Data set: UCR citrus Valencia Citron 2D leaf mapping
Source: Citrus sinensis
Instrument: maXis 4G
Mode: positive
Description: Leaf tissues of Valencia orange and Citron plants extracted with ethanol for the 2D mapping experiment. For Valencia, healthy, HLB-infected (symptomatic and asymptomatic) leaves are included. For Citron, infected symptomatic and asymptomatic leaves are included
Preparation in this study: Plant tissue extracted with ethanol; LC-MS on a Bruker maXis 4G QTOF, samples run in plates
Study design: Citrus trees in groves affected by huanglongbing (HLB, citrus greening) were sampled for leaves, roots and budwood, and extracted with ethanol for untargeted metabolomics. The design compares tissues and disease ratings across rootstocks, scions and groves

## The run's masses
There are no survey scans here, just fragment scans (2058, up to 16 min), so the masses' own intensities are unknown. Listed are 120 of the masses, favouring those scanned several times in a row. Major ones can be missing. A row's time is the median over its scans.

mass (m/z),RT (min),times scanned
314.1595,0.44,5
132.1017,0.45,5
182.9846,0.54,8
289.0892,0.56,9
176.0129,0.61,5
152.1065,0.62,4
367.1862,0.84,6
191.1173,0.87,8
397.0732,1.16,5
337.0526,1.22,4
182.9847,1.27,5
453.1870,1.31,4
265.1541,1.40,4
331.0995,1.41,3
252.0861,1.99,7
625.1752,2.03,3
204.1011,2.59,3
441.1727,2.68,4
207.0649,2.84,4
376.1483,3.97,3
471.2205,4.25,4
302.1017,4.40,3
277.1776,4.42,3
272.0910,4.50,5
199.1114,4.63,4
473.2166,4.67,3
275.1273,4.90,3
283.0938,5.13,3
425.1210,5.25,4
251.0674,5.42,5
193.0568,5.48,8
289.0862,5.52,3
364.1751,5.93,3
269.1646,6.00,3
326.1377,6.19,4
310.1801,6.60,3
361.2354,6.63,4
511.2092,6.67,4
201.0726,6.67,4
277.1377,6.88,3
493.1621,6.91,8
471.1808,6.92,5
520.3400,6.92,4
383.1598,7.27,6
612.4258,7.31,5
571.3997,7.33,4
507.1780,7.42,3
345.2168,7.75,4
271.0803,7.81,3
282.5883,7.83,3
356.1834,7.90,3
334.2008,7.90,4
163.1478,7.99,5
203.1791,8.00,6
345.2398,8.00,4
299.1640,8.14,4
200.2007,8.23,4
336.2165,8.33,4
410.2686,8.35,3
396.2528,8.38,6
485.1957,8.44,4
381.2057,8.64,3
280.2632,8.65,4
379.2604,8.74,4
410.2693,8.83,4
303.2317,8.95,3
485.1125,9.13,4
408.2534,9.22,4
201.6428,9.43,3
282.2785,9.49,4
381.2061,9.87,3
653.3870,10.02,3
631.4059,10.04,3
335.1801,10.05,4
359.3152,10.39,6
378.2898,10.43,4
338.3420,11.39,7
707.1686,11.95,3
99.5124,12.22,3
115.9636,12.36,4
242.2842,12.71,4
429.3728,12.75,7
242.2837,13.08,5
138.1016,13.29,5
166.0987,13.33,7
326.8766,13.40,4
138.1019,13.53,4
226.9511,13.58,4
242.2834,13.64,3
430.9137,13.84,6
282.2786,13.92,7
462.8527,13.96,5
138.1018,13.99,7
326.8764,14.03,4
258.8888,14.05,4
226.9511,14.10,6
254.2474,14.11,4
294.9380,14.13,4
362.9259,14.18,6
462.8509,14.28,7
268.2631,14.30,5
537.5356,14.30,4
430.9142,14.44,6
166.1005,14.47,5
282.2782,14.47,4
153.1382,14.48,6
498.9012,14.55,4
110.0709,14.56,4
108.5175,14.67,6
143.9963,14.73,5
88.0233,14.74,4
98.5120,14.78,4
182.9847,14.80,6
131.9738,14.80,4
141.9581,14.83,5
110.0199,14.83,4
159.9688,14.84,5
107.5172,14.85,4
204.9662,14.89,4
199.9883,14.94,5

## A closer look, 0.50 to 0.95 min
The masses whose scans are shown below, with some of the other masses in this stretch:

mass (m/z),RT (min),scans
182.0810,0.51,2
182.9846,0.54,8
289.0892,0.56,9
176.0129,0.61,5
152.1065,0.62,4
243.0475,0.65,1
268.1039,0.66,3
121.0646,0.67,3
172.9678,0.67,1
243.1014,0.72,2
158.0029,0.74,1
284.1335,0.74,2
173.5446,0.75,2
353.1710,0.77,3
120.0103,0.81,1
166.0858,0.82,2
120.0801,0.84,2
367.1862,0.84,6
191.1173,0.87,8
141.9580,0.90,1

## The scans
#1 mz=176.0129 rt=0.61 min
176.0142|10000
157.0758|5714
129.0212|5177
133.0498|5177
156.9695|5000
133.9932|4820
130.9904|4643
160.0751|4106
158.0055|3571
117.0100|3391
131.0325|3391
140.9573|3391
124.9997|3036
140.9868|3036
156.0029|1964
Best ion formula, uncertain: C12H2NO+. Possibly formed in the source.

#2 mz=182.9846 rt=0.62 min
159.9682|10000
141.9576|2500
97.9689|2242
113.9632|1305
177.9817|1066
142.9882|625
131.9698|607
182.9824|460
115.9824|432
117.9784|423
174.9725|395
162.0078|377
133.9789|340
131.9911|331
Likely inorganic or metal-containing ion. Estimated probability 0.80.

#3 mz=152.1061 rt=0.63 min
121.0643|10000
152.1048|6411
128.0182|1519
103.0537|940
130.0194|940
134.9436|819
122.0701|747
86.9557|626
Neutral losses: CH5N to 121.0643. Tentative formulas, best first: C9H14NO+, score 0.25. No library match.

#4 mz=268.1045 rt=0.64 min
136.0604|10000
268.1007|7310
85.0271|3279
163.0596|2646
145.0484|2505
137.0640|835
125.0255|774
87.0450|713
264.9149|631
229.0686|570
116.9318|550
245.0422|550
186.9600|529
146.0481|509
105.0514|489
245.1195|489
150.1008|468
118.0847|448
Formula: undetermined. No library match.

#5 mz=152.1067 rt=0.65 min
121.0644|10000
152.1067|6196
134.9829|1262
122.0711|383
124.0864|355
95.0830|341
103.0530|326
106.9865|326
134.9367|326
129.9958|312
Neutral losses: CH5N to 121.0644. The ion is C9H14NO+. A better scan would help confirm this. Estimated probability 0.98.

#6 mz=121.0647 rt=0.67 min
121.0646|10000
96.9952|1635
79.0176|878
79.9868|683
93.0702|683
Neutral losses: CO to 93.0702, C3H6 to 79.0176. Peaks explained: 93.0702 C7H9+, 79.0176 C5H3O+. The ion is C8H9O+.

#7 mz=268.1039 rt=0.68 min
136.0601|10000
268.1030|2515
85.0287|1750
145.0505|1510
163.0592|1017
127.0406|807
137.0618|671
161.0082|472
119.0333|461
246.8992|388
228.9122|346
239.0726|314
Assigned product ions: 145.0505 C7H5N4+, 136.0601 C4H10NO4+, 119.0333 C4H7O4+, 85.0287 C4H5O2+. [M+H]+ of C10H13N5O4; a weak lead is Adenosine, Nc1ncnc2c1ncn2C1OC(CO)C(O)C1O or something close to it. Estimated probability 0.54.
Chance of each structure for C10H13N5O4 [M+H]+:
0.50 Adenosine, Nc1ncnc2c1ncn2C1OC(CO)C(O)C1O
0.50 none of these

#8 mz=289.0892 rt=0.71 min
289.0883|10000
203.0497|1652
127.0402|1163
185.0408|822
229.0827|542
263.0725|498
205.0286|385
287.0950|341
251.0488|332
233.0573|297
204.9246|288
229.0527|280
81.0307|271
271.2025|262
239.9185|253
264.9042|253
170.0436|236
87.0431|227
The ion is C10H18NaO8+. A better scan would help confirm this.

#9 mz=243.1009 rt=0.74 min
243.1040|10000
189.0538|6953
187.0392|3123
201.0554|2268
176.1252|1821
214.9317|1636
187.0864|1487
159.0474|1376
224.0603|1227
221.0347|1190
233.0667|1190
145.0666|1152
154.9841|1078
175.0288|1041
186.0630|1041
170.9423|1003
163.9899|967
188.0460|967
Neutral losses: C4H8 to 187.0392. Tentative formulas, best first: C15H15O3+, score 0.50. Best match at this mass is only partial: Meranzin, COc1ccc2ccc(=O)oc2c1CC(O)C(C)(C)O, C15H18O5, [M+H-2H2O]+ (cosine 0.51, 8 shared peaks).

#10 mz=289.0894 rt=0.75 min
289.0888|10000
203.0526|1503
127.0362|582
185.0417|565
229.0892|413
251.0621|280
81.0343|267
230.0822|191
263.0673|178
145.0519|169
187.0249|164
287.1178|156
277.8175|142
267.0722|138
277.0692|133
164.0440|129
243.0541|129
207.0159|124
Neutral losses: C6H10O5 to 127.0362. Fragments: 203.0526 C6H12NaO6+, 185.0417 C6H10NaO5+, 127.0362 C4H8NaO3+, 81.0343 C5H5O+. Best ion formula, uncertain: C10H18NaO8+. Estimated probability 0.58.

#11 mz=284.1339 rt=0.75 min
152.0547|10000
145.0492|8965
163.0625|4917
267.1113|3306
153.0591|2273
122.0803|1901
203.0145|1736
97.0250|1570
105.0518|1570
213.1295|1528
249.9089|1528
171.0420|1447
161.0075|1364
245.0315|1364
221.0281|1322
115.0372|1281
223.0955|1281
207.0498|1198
Neutral losses: C6H10O5 to 122.0803. Best ion formula, uncertain: C10H22NO8+. Estimated probability 0.63.

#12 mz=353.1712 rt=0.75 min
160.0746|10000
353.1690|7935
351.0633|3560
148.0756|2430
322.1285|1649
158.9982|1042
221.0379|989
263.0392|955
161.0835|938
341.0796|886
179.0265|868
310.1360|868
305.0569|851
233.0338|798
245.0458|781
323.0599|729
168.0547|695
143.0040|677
Neutral losses: CH5N to 322.1285. [M+H]+ of C17H24N2O6; a weak lead is CNCCc1c[nH]c2ccc(OC3OC(CO)C(O)C(O)C3O)cc12 or something close to it. A better scan would help confirm this. Estimated probability 0.58.

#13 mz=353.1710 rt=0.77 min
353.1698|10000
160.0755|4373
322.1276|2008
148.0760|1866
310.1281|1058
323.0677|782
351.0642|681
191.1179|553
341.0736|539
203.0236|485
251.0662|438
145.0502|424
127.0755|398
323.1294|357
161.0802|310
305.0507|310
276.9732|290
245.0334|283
Neutral losses: CH5N to 322.1276, C6H10O5 to 191.1179. Fragments: 322.1276 C16H20NO6+, 160.0755 C10H10NO+, 148.0760 C9H10NO+. [M+H]+ of C17H24N2O6; a weak lead is CNCCc1c[nH]c2ccc(OC3OC(CO)C(O)C(O)C3O)cc12 or something close to it. Estimated probability 0.59.

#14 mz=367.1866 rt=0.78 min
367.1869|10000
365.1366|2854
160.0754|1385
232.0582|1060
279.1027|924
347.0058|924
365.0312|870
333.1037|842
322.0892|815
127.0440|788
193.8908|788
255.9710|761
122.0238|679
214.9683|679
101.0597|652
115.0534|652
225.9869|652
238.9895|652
Best ion formula, uncertain: C18H27N2O6+. A better scan would help confirm this.

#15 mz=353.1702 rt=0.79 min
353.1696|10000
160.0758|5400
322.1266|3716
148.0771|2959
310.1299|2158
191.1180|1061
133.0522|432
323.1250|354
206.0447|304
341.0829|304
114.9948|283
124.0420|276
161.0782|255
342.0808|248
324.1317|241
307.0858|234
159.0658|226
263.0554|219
Neutral losses: CH5N to 322.1266, C6H10O5 to 191.1180. [M+H]+ of C17H24N2O6; a weak lead is CNCCc1c[nH]c2ccc(OC3OC(CO)C(O)C(O)C3O)cc12 or something close to it. Estimated probability 0.60.

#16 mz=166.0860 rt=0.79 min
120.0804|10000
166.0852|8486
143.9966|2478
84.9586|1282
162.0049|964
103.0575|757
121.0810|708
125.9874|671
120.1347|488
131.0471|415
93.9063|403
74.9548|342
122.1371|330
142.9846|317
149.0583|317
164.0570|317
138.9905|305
Neutral losses: CH2O2 to 120.0804. C9H11NO2, seen as [M+H]+; assigned to Phenylalanine, NC(Cc1ccccc1)C(=O)O. A better scan would help confirm this. Estimated probability 0.92.
Chance of each structure for C9H11NO2 [M+H]+:
0.92 Phenylalanine, NC(Cc1ccccc1)C(=O)O
0.08 none of these

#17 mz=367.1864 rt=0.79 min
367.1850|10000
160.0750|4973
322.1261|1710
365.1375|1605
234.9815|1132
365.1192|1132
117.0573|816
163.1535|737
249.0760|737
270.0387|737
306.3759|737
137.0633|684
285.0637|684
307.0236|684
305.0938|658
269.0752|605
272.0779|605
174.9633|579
The ion is C18H27N2O6+. A better scan would help confirm this.

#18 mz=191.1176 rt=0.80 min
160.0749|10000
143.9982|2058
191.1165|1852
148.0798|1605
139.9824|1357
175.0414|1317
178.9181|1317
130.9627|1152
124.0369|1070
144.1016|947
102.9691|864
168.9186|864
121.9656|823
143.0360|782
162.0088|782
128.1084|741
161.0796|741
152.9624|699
Neutral losses: CH5N to 160.0749. [M+H]+ of C11H14N2O; a weak lead is alline, CN1CCC2(O)c3ccccc3NC12 or something close to it. Estimated probability 0.53.
Chance of each structure for C11H14N2O [M+H]+:
0.39 alline, CN1CCC2(O)c3ccccc3NC12
0.04 N-Methylserotonin, CNCCc1c[nH]c2ccc(O)cc12
0.04 Norpsilocin, CNCCc1c[nH]c2cccc(O)c12
0.53 none of these

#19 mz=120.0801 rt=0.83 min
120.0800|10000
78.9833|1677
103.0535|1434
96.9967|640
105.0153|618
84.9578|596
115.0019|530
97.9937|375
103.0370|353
Neutral losses: NH3 to 103.0535. Best ion formula, uncertain: C8H10N+. A better scan would help confirm this.

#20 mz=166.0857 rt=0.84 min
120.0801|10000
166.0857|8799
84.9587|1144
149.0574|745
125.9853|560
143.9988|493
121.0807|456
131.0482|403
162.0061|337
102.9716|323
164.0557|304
Neutral losses: CH2O2 to 120.0801. C9H11NO2, seen as [M+H]+; assigned to Phenylalanine, NC(Cc1ccccc1)C(=O)O. A better scan would help confirm this. Estimated probability 0.91.
Chance of each structure for C9H11NO2 [M+H]+:
0.91 Phenylalanine, NC(Cc1ccccc1)C(=O)O
0.09 none of these

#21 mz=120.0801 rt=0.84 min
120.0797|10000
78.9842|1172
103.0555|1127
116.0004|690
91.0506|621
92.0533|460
Best ion formula, uncertain: C8H10N+.

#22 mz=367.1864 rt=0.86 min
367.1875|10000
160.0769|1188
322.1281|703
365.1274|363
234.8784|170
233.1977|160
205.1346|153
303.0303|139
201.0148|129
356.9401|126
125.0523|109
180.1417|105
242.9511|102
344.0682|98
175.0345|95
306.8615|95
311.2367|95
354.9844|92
Neutral losses: C2H7N to 322.1281, C6H10O5 to 205.1346. The ion is C18H27N2O6+. A better scan would help confirm this.

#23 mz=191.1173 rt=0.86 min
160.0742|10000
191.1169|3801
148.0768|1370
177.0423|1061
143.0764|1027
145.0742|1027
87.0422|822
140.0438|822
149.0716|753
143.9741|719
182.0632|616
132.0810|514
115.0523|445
Neutral losses: CH5N to 160.0742. The ion is C11H15N2O+. A better scan would help confirm this.

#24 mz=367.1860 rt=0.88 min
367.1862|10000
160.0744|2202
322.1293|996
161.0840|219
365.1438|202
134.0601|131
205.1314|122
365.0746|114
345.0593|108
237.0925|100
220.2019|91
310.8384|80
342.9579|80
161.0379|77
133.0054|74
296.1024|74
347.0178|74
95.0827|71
Neutral losses: C2H7N to 322.1293. Best ion formula, uncertain: C18H27N2O6+. A better scan would help confirm this. Estimated probability 0.75.

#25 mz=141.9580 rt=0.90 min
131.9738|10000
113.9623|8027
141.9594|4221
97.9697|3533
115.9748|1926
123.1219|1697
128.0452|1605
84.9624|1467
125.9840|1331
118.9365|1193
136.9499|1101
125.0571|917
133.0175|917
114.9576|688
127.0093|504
Likely inorganic or metal-containing ion. Estimated probability 0.80.

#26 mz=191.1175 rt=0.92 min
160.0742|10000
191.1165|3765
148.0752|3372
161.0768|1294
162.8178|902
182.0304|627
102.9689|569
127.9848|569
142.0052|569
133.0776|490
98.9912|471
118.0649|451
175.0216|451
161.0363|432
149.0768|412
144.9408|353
Neutral losses: CH5N to 160.0742. The ion is C11H15N2O+. A better scan would help confirm this.

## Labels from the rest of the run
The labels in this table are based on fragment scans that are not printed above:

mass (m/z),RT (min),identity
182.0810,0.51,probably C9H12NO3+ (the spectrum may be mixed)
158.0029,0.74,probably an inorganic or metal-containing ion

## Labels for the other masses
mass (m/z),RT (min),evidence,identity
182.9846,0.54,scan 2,probably an inorganic or metal-containing ion
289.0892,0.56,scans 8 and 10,probably C10H18NaO8+
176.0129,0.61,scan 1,tentatively C12H2NO+
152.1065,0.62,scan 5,probably C9H14NO+
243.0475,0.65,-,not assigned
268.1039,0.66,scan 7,"tentatively Adenosine or an isomer, C10H13N5O4 [M+H]+"
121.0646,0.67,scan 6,probably C8H9O+
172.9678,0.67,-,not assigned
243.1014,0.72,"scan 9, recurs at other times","not assigned (perhaps background, or a peak's tail)"
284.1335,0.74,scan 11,tentatively C10H22NO8+
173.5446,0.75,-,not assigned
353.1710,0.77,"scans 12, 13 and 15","tentatively CNCCc1c[nH]c2ccc(OC3OC(CO)C(O)C(O)C3O)cc12 or an isomer, C17H24N2O6 [M+H]+"
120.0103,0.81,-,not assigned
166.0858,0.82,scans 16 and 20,"likely Phenylalanine, C9H11NO2 [M+H]+"
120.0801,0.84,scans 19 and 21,tentatively C8H10N+
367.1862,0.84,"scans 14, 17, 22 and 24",tentatively C18H27N2O6+
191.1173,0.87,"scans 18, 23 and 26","tentatively alline or an isomer, C11H14N2O [M+H]+"
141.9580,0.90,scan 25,probably an inorganic or metal-containing ion